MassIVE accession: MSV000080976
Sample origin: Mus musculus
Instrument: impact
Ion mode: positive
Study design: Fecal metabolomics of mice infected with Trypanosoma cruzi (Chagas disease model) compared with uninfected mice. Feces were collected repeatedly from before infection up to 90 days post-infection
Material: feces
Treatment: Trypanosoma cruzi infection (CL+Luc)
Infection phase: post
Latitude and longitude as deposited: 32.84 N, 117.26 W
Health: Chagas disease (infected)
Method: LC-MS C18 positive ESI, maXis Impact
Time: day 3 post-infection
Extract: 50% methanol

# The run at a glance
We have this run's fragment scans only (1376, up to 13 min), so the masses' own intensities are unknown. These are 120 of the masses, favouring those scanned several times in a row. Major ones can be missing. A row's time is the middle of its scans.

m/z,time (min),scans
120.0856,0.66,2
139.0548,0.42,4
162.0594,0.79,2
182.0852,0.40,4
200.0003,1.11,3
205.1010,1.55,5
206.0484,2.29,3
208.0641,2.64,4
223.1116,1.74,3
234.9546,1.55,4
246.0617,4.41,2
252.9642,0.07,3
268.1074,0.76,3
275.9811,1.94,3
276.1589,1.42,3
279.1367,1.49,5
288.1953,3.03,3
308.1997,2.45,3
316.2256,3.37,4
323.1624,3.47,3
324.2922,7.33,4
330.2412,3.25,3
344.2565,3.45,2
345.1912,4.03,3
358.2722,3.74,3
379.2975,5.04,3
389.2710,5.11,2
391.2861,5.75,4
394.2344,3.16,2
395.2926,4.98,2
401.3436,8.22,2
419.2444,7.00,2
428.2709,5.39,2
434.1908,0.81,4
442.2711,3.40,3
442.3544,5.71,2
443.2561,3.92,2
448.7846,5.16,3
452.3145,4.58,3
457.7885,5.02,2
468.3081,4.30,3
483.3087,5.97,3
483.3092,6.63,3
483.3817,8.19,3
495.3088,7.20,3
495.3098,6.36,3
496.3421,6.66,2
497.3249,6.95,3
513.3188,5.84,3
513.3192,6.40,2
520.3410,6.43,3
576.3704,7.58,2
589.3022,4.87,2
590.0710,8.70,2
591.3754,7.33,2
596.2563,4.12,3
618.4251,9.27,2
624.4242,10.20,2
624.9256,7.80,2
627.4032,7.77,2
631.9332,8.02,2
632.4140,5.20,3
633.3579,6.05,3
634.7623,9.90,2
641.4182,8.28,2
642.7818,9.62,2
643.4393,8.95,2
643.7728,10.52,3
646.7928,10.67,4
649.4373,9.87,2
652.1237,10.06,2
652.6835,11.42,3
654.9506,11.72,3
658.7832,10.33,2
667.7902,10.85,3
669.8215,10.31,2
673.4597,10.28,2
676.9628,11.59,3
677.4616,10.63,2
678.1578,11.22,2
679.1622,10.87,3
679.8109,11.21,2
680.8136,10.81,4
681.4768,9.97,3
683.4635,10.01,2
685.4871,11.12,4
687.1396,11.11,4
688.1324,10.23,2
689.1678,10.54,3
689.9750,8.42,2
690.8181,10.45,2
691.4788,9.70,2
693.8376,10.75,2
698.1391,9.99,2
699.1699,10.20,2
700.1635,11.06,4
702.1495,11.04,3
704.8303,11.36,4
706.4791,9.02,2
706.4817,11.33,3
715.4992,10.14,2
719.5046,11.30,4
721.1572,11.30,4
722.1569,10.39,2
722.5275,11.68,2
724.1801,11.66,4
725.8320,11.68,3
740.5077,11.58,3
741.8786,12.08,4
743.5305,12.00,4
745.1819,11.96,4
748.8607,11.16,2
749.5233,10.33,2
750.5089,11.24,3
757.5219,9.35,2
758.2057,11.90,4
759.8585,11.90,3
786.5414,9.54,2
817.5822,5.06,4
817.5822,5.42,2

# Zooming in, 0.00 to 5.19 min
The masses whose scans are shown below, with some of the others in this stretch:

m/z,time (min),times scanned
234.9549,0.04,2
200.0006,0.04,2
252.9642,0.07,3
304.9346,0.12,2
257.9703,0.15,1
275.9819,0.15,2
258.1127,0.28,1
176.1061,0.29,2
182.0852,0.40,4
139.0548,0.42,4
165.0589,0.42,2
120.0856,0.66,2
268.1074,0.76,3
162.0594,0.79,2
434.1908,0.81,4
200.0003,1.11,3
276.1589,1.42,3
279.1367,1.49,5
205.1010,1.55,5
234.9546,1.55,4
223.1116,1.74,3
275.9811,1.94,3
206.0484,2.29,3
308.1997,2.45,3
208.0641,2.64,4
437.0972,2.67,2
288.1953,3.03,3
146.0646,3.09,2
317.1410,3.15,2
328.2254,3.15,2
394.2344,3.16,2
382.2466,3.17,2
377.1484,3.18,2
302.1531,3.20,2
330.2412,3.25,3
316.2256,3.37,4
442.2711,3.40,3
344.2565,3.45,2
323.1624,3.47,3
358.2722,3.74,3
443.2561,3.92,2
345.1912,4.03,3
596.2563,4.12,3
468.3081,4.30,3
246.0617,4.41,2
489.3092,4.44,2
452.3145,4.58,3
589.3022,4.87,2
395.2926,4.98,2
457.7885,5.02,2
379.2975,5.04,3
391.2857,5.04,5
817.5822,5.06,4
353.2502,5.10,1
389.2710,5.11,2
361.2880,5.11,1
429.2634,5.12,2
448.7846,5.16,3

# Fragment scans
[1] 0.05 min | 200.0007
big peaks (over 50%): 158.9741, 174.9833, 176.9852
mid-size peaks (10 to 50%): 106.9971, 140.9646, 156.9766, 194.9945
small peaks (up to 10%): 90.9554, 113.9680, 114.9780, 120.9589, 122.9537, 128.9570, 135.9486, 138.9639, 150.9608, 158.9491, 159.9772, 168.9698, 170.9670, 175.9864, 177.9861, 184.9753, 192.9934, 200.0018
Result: Likely inorganic or metal-containing ion. Estimated probability 0.80.

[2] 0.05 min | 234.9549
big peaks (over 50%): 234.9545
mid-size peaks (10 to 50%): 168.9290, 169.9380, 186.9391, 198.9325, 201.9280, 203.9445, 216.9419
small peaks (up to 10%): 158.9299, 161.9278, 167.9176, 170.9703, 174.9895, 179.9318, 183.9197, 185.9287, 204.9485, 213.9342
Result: Likely inorganic or metal-containing ion. Estimated probability 0.80.

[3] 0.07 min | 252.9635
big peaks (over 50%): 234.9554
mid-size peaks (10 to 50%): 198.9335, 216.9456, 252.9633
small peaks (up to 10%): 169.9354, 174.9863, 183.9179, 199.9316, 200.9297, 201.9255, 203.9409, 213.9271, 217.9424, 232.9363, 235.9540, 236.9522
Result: Likely inorganic or metal-containing ion. Estimated probability 0.80.

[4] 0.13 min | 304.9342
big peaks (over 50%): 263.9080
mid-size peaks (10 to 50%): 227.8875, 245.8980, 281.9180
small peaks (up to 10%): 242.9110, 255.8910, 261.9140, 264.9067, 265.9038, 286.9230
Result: Likely inorganic or metal-containing ion. Estimated probability 0.80.

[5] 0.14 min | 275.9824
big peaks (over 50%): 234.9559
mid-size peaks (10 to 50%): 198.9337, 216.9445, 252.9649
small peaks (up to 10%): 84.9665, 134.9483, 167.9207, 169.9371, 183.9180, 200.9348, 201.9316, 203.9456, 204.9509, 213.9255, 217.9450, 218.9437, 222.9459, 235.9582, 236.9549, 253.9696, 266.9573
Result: Likely inorganic or metal-containing ion. Estimated probability 0.80.

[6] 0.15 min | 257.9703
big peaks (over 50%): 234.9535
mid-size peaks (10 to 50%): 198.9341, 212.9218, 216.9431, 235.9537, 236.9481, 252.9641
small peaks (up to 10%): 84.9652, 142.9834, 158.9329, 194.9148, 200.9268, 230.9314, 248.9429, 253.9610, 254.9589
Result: Likely inorganic or metal-containing ion. Estimated probability 0.80.

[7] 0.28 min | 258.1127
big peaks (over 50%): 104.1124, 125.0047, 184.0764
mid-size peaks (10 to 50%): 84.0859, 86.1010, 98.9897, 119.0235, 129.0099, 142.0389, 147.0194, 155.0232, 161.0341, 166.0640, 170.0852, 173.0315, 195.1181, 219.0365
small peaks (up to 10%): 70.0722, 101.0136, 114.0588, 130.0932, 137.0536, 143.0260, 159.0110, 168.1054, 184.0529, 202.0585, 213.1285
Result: The ion is C8H21NO6P+. A better scan would help confirm this. Some main peaks are unassigned, so the spectrum may be mixed.

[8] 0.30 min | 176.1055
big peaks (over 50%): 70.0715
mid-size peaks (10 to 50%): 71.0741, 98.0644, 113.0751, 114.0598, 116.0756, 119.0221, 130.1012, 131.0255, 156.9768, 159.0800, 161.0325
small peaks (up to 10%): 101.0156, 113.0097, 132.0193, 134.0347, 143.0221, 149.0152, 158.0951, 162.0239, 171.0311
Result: Best ion formula, uncertain: C6H14N3O3+. A better scan would help confirm this. Some main peaks are unassigned, so the spectrum may be mixed.

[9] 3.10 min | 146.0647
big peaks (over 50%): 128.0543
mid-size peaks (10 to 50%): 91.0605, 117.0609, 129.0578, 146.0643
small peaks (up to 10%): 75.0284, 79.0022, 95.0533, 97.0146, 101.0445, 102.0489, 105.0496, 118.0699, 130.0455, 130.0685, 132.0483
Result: Likely formula C6H11NOS ([M+H]+, ion C6H12NOS+). A better scan would help confirm this. Estimated probability 0.76.
Assigned peaks:
- 118.0699 = C5H12NS+ loss of CO
- 128.0543 = C6H10NS+ loss of H2O
- 132.0483 = C5H10NOS+ loss of CH2
- 146.0643 = C6H12NOS+ (precursor)

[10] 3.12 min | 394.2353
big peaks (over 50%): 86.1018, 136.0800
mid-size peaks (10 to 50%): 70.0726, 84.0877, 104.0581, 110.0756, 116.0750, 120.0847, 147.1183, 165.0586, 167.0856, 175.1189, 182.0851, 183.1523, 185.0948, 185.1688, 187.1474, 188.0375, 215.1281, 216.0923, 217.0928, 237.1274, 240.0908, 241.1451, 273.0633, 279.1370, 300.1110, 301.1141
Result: Likely formula C20H31N3O5 ([M+H]+, ion C20H32N3O5+). Some main peaks are unassigned, so the spectrum may be mixed.

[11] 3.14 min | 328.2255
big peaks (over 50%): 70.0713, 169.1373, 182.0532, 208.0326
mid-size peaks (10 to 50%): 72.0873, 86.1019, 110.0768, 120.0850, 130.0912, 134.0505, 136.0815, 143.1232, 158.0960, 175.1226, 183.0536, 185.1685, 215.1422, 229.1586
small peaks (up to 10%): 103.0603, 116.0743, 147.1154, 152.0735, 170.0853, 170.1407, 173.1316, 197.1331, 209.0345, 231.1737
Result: Best ion formula, uncertain: C16H30N3O4+. A better scan would help confirm this. Some main peaks are unassigned, so the spectrum may be mixed.

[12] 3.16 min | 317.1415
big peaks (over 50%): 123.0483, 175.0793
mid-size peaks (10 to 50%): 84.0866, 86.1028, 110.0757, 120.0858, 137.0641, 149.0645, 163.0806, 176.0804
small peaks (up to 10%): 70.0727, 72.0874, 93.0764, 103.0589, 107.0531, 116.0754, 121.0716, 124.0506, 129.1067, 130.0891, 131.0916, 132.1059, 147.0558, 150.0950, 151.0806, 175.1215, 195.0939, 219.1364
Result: Best ion formula, uncertain: C18H21O5+. A better scan would help confirm this. Some main peaks are unassigned, so the spectrum may be mixed.

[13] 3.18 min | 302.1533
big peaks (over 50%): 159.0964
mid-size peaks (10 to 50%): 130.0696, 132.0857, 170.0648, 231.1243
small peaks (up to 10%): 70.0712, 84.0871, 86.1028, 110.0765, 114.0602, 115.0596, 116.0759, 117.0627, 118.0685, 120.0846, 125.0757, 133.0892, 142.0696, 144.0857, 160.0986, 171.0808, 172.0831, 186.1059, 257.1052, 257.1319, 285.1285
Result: Formula candidates: C13H24N3O3S+ 0.55. The first would be C13H23N3O3S as [M+H]+. Under C13H24N3O3S+: assigned ions: 170.0648 C8H12NOS+, 159.0964 C7H15N2S+, 144.0857 C7H14NS+, 142.0696 C7H12NS+, 132.0857 C6H14NS+, 130.0696 C6H12NS+. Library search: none.

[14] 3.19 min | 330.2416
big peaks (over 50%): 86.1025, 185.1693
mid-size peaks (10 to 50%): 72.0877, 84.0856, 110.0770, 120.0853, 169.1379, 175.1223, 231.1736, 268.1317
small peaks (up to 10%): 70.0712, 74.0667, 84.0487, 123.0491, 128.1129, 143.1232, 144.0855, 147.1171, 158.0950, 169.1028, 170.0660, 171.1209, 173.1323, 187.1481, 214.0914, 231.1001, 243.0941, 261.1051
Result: Best ion formula, uncertain: C16H32N3O4+. A better scan would help confirm this. Some main peaks are unassigned, so the spectrum may be mixed.

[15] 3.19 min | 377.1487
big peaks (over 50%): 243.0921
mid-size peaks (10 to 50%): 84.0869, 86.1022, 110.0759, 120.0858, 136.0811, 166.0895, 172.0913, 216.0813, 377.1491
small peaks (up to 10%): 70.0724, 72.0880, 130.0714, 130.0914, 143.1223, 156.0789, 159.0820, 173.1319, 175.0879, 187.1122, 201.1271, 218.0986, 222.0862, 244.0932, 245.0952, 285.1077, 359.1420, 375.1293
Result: [M+H]+ of C17H20N4O6, probably Riboflavin, Cc1cc2nc3c(=O)[nH]c(=O)nc-3n(CC(O)C(O)C(O)CO)c2cc1C.

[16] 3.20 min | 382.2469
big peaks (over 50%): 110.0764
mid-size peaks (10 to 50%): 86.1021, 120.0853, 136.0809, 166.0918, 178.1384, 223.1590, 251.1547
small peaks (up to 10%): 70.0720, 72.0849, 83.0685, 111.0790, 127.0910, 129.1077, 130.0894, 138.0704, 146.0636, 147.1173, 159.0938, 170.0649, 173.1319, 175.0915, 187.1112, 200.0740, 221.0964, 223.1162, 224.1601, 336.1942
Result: The ion is C18H32N5O4+. Some main peaks are unassigned, so the spectrum may be mixed.

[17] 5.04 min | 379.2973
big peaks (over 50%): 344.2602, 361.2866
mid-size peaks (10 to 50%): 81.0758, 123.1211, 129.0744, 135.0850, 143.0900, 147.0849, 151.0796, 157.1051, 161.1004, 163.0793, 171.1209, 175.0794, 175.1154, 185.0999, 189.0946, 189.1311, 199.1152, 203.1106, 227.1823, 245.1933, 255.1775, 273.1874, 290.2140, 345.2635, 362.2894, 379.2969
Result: Best ion formula, uncertain: C22H39N2O3+. A better scan would help confirm this. Some main peaks are unassigned, so the spectrum may be mixed.

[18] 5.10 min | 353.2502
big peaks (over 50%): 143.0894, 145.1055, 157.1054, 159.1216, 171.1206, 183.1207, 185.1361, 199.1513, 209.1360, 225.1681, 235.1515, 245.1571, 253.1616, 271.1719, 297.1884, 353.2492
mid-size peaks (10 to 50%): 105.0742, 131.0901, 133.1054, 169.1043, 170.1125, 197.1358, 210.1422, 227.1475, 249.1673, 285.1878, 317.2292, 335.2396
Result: Best ion formula, uncertain: C24H33O2+. A better scan would help confirm this. Some main peaks are unassigned, so the spectrum may be mixed.

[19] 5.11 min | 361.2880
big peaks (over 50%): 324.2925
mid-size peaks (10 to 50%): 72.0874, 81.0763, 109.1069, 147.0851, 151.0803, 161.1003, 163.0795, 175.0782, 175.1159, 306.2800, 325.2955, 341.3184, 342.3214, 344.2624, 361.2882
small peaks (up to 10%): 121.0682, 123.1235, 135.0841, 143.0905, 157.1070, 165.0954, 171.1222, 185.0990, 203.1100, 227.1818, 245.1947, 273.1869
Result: Best ion formula, uncertain: C22H37N2O2+. A better scan would help confirm this. Some main peaks are unassigned, so the spectrum may be mixed.

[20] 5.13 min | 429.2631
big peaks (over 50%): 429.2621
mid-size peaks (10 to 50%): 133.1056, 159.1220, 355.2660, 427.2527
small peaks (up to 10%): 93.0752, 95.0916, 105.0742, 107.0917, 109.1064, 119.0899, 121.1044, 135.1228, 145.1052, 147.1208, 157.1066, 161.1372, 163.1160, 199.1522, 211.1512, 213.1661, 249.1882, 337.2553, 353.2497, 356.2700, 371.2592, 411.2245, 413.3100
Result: Best ion formula, uncertain: C24H38NaO5+.

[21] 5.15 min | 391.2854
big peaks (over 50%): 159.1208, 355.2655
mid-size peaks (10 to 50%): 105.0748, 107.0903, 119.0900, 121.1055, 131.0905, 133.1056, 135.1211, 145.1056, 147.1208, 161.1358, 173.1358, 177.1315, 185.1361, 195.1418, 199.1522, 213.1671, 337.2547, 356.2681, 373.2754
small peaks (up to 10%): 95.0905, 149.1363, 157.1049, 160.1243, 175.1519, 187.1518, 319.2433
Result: The ion is C24H39O4+. A better scan would help confirm this. Some main peaks are unassigned, so the spectrum may be mixed.

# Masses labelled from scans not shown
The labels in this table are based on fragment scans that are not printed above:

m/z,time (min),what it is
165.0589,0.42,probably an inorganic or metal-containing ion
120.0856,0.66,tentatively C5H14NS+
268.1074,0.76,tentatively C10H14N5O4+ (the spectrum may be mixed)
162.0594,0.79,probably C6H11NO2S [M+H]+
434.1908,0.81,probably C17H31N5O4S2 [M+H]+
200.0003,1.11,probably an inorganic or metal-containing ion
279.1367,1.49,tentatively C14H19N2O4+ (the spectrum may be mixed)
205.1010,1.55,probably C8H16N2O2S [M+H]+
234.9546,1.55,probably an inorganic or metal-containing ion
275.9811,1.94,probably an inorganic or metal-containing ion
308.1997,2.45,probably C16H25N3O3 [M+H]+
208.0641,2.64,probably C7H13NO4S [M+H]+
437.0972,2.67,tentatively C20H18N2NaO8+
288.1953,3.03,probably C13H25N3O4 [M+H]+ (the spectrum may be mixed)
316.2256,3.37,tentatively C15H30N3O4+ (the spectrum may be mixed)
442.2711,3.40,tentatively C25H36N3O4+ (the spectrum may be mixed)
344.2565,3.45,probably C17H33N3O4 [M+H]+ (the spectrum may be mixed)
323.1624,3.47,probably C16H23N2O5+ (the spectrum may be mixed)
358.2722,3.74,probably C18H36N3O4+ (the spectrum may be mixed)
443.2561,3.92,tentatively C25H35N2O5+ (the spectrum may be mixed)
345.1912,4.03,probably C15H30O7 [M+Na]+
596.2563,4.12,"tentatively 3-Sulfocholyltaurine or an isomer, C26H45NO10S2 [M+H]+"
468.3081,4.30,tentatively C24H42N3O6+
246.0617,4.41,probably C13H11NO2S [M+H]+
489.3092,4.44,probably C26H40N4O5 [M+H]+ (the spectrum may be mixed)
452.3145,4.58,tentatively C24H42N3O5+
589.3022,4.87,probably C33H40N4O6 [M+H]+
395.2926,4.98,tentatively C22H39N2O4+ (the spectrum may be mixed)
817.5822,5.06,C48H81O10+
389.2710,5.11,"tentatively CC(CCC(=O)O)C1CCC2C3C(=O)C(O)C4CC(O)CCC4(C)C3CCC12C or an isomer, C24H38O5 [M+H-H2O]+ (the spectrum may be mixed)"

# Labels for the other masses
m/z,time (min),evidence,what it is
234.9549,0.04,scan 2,probably an inorganic or metal-containing ion
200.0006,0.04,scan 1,probably an inorganic or metal-containing ion
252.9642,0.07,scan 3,probably an inorganic or metal-containing ion
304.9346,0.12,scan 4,probably an inorganic or metal-containing ion
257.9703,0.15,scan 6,probably an inorganic or metal-containing ion
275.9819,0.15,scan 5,probably an inorganic or metal-containing ion
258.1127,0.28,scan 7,probably C8H21NO6P+ (the spectrum may be mixed)
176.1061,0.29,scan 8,tentatively C6H14N3O3+ (the spectrum may be mixed)
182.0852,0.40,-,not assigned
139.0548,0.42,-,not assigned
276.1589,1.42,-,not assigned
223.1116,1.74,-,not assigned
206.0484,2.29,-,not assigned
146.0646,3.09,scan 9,probably C6H11NOS [M+H]+
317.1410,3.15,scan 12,tentatively C18H21O5+ (the spectrum may be mixed)
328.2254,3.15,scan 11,tentatively C16H30N3O4+ (the spectrum may be mixed)
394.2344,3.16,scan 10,probably C20H31N3O5 [M+H]+ (the spectrum may be mixed)
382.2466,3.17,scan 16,probably C18H32N5O4+ (the spectrum may be mixed)
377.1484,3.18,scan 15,"likely Riboflavin, C17H20N4O6 [M+H]+"
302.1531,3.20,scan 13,not assigned
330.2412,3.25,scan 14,tentatively C16H32N3O4+ (the spectrum may be mixed)
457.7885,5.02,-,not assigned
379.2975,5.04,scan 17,tentatively C22H39N2O3+ (the spectrum may be mixed)
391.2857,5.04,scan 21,probably C24H39O4+ (the spectrum may be mixed)
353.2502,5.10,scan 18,tentatively C24H33O2+ (the spectrum may be mixed)
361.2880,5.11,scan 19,tentatively C22H37N2O2+ (the spectrum may be mixed)
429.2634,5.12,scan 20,tentatively C24H38NaO5+
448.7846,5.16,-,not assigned